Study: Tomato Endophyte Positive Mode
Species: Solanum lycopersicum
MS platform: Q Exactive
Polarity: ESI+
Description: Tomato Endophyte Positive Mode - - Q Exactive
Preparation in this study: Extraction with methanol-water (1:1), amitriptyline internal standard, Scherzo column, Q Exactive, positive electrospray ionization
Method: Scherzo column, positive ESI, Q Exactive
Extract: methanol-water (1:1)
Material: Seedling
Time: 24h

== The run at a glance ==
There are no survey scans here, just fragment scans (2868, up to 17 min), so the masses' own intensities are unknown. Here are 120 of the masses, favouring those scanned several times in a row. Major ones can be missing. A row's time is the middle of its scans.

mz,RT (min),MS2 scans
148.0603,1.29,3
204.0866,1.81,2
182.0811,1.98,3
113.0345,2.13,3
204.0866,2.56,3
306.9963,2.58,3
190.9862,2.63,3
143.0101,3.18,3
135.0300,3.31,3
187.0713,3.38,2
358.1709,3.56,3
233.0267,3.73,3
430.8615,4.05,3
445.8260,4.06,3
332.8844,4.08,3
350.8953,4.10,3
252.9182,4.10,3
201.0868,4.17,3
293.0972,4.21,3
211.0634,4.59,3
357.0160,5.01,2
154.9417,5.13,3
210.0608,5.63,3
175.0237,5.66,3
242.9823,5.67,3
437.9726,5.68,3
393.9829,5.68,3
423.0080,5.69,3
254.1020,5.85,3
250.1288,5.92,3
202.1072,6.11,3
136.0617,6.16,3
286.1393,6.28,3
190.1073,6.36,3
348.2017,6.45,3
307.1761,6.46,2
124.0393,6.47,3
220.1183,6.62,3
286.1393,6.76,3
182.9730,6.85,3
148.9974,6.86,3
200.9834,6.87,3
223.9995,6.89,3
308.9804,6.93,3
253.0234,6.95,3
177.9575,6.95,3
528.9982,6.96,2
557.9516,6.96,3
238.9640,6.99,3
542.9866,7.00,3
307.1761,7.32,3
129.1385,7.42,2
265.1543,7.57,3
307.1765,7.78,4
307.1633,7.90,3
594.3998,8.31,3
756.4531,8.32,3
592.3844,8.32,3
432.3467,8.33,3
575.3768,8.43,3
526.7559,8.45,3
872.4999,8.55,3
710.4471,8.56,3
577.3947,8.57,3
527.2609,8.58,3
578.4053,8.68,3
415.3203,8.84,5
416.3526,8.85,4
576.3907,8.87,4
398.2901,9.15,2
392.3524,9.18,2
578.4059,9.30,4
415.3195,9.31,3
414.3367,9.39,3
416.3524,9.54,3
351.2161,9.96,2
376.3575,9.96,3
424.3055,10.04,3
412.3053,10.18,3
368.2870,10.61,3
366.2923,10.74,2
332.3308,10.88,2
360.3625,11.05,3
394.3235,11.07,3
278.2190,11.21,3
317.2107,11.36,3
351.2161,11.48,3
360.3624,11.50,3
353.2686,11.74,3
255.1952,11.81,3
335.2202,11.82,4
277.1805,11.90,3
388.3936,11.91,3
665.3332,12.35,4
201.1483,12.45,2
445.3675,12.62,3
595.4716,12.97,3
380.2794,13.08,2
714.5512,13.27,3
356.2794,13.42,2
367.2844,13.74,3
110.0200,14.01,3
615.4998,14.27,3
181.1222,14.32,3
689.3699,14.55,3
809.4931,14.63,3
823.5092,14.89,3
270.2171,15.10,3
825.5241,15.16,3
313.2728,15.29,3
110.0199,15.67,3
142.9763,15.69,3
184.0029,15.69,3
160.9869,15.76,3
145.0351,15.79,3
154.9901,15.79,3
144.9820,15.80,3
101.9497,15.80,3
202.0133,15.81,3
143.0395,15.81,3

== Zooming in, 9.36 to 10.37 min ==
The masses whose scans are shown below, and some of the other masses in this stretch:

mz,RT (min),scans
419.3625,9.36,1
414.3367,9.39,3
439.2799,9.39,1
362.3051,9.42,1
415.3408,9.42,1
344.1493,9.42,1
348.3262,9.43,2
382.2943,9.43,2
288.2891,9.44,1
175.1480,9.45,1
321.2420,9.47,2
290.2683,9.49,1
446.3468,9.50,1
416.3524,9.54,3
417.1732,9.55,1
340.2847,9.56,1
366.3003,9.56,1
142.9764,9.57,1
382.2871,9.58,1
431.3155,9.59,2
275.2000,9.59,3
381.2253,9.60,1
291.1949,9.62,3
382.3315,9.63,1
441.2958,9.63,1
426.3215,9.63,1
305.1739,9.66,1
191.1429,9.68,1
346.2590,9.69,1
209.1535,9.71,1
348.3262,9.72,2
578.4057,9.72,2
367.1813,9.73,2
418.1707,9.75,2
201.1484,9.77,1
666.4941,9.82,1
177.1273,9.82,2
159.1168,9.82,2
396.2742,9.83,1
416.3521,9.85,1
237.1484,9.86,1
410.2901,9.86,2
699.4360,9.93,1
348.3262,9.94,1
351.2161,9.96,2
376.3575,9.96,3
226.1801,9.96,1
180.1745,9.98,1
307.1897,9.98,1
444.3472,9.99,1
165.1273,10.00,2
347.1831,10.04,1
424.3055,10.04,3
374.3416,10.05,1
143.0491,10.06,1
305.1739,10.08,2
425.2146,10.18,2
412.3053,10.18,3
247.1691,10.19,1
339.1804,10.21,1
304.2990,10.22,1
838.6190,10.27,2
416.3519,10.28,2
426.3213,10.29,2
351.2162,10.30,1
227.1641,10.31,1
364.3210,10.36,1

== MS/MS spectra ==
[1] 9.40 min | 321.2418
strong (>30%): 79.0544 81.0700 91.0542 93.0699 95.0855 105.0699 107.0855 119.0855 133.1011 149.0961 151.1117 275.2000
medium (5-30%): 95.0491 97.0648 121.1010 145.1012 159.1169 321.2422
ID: A weak lead: FA 18:4;O ethyl ester, C20H32O3, [M+H]+.

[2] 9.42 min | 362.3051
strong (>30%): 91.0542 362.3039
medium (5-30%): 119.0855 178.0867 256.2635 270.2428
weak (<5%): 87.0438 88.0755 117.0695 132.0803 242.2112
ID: The ion is C23H40NO2+.

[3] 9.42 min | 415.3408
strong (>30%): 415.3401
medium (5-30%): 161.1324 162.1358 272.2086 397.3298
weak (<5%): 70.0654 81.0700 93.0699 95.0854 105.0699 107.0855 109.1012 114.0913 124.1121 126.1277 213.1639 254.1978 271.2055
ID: Tentative composition C27H44NO2+. What was isolated is the M+1 isotope of that ion.

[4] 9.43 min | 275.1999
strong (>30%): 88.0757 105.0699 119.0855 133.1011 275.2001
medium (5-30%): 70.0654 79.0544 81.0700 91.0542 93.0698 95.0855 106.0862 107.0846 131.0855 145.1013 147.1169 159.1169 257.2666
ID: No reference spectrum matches. Formula: undetermined. Low-mass fragments fit 147.1169 C11H15+, 133.1011 C10H13+, 119.0855 C9H11+, 105.0699 C8H9+, 91.0542 C7H7+. Possible markers: 91.0542 (benzyl or tropylium).

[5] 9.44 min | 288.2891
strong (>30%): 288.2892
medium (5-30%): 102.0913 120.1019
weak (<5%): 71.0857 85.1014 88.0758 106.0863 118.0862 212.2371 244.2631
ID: The ion is C17H38NO2+.

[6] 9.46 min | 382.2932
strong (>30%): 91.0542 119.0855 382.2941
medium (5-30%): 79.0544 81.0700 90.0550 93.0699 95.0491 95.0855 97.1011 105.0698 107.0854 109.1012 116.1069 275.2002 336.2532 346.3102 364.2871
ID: The ion is C22H40NO4+. A better scan would help confirm this.

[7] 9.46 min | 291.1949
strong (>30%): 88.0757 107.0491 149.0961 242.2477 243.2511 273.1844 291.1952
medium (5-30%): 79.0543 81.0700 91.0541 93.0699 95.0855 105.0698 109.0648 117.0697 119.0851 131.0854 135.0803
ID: Tentative composition C18H27O3+.

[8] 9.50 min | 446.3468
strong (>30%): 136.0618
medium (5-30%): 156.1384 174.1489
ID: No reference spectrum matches. Formula: undetermined. Low-mass fragments fit 174.1489 C9H20NO2+, 156.1384 C9H18NO+, 136.0618 C5H6N5+. Possible markers: 136.0618 (protonated adenine).

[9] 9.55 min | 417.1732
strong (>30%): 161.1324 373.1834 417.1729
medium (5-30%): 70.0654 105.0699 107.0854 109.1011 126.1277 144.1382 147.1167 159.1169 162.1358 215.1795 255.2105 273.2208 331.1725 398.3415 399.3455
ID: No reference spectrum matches. Formula: undetermined. Losses from the precursor: CO2 to 373.1834, C3H2O3 to 331.1725. Low-mass fragments fit 161.1324 C12H17+, 147.1167 C11H15+, 144.1382 C8H18NO+, 126.1277 C8H16N+, 70.0654 C4H8N+. Possible markers: 70.0654 (proline immonium).

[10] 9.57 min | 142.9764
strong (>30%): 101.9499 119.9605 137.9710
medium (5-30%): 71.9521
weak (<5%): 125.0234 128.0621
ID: Likely inorganic or metal-containing ion.

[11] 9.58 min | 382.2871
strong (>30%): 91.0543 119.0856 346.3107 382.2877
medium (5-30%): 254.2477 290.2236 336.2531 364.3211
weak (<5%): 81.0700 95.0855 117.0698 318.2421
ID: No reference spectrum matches. Formula: undetermined. Losses from the precursor: HCl to 346.3107. Low-mass fragments fit 119.0856 C9H11+, 91.0543 C7H7+, 81.0700 C6H9+. Possible markers: 91.0543 (benzyl or tropylium).

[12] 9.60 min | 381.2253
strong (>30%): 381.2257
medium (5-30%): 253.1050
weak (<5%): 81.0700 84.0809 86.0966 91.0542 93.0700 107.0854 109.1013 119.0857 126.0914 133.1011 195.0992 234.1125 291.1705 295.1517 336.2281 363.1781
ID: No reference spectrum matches. Formula: undetermined. Low-mass fragments fit 119.0857 C9H11+, 109.1013 C8H13+, 93.0700 C7H9+, 91.0542 C7H7+, 81.0700 C6H9+. Possible markers: 91.0542 (benzyl or tropylium).

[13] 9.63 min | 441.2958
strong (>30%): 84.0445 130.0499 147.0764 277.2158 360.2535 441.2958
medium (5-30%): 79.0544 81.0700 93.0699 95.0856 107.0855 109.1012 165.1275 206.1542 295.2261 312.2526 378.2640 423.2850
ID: Likely formula C23H40N2O6 ([M+H]+, ion C23H41N2O6+).

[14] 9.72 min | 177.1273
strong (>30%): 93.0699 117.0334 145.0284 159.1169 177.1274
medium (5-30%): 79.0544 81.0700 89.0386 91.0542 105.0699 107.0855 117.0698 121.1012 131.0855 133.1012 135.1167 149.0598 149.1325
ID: The ion is C12H17O+.

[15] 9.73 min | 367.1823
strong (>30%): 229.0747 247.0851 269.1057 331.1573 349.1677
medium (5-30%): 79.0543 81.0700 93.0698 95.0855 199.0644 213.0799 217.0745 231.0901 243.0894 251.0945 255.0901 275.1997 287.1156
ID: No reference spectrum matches. Formula: undetermined. Low-mass fragments fit 95.0855 C7H11+, 93.0698 C7H9+, 81.0700 C6H9+, 79.0543 C6H7+.

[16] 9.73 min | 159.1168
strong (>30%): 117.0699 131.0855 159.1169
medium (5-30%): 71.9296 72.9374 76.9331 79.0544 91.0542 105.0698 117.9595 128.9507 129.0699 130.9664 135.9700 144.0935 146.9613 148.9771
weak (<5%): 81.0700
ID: Tentative composition C12H15+.

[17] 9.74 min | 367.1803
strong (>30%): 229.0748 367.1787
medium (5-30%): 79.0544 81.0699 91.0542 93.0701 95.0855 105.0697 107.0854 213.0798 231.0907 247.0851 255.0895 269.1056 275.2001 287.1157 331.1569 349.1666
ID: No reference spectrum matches. Formula: undetermined. Low-mass fragments fit 107.0854 C8H11+, 105.0697 C8H9+, 93.0701 C7H9+, 81.0699 C6H9+, 79.0544 C6H7+.

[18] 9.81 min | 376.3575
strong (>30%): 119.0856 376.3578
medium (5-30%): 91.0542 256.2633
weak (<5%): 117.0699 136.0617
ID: Likely formula C25H46NO ([M]+, ion C25H46NO+).
Ranked candidates for C25H46NO [M]+:
  CCc1ccc(C[N+](C)(C)CCCCCCCCCCCCCCO)cc1 (in silico): 0.15
  not listed: 0.85

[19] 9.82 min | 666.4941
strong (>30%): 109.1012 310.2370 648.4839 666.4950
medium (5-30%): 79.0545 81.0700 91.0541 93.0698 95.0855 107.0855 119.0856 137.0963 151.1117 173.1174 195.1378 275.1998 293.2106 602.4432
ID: Tentative composition C38H68NO8+.

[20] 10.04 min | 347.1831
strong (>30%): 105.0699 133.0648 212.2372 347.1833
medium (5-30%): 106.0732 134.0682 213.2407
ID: The ion is C18H28NaO5+. This ion alone may not settle the call.

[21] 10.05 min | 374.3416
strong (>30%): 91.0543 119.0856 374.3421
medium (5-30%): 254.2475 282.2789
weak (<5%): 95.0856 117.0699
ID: Likely formula C25H43NO ([M+H]+, ion C25H44NO+).
Ranked candidates for C25H43NO [M+H]+:
  CCCCCCCCCCCCCCCC(=O)NC(C)Cc1ccccc1 (in silico): 0.18
  CCCCCCCCCCCCCCCC(=O)NCC(C)c1ccccc1 (in silico): 0.03
  not listed: 0.79

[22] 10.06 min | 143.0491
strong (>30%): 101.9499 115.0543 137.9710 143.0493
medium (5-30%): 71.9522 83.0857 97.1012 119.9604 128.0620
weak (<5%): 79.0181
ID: The ion is C10H7O+. A better scan would help confirm this. Much of the strong signal is not assigned to this ion.

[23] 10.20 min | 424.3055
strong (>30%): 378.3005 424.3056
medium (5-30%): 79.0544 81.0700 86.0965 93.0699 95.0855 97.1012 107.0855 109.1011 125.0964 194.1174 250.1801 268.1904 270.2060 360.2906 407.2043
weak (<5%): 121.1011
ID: Likely formula C24H41NO5 ([M+H]+, ion C24H42NO5+).

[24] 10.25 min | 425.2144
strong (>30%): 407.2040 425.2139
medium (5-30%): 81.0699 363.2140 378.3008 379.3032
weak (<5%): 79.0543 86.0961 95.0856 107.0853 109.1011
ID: Likely formula C20H34O8 ([M+Na]+, ion C20H34NaO8+).

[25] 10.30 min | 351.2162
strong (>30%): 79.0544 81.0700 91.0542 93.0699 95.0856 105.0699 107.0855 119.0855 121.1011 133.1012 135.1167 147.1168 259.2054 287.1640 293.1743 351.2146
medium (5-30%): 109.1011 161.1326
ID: The ion is C20H31O5+. A better scan would help confirm this.

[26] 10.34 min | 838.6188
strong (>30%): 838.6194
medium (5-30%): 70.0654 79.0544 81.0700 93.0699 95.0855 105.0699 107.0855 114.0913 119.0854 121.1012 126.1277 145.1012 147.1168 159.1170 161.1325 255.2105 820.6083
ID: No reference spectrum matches. Formula: undetermined. Losses from the precursor: H2O to 820.6083. Low-mass fragments fit 161.1325 C12H17+, 147.1168 C11H15+, 105.0699 C8H9+, 93.0699 C7H9+, 81.0700 C6H9+.

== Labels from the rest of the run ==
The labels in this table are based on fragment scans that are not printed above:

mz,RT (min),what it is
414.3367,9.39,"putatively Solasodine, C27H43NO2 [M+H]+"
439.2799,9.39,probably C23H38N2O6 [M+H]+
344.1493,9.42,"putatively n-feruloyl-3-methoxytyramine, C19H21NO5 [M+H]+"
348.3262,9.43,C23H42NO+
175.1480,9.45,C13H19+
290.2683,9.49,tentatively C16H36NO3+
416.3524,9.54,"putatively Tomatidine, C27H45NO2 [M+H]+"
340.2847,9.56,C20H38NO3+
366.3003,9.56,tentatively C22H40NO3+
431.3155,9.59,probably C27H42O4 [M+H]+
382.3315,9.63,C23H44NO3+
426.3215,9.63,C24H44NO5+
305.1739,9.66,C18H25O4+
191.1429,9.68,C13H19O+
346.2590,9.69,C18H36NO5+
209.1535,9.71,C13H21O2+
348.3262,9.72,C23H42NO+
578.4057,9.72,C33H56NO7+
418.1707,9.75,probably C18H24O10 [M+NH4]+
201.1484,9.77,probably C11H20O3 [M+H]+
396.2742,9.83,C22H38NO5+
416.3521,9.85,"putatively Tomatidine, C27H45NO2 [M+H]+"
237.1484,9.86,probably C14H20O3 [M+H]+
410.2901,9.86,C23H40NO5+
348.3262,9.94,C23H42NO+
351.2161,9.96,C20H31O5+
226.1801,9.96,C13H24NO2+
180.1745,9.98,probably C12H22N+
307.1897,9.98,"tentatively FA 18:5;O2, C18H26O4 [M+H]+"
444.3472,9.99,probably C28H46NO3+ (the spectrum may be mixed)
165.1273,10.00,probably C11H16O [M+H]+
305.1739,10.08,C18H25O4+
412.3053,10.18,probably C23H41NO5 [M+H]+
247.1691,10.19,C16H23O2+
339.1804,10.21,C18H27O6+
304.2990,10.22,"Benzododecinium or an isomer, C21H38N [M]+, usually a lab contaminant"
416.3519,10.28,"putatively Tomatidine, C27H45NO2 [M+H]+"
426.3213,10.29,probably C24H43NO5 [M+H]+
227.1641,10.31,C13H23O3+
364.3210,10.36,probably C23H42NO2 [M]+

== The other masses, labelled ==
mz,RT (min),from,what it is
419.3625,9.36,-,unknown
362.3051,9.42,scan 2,C23H40NO2+
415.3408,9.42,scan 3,perhaps an isotope peak of C27H44NO2+
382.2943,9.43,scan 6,probably C22H40NO4+
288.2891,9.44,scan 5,C17H38NO2+
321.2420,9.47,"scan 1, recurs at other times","tentatively FA 18:4;O ethyl ester, C20H32O3 [M+H]+ (perhaps background, or a peak's tail)"
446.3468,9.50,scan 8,unknown
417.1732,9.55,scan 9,unknown
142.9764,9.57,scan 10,probably an inorganic or metal-containing ion
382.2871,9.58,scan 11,unknown
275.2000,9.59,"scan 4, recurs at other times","unknown (perhaps background, or a peak's tail)"
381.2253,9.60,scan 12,unknown
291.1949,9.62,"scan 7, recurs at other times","tentatively C18H27O3+ (perhaps background, or a peak's tail)"
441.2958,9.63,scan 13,probably C23H40N2O6 [M+H]+
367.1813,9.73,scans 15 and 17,unknown
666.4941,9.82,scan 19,tentatively C38H68NO8+
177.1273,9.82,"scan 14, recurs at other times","C12H17O+ (perhaps background, or a peak's tail)"
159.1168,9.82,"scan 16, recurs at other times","tentatively C12H15+ (perhaps background, or a peak's tail)"
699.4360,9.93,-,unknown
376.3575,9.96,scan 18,probably C25H46NO [M]+
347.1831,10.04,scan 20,probably C18H28NaO5+
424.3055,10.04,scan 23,probably C24H41NO5 [M+H]+
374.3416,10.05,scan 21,probably C25H43NO [M+H]+
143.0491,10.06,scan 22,probably C10H7O+ (the spectrum may be mixed)
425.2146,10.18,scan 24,probably C20H34O8 [M+Na]+
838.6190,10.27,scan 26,unknown
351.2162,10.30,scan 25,probably C20H31O5+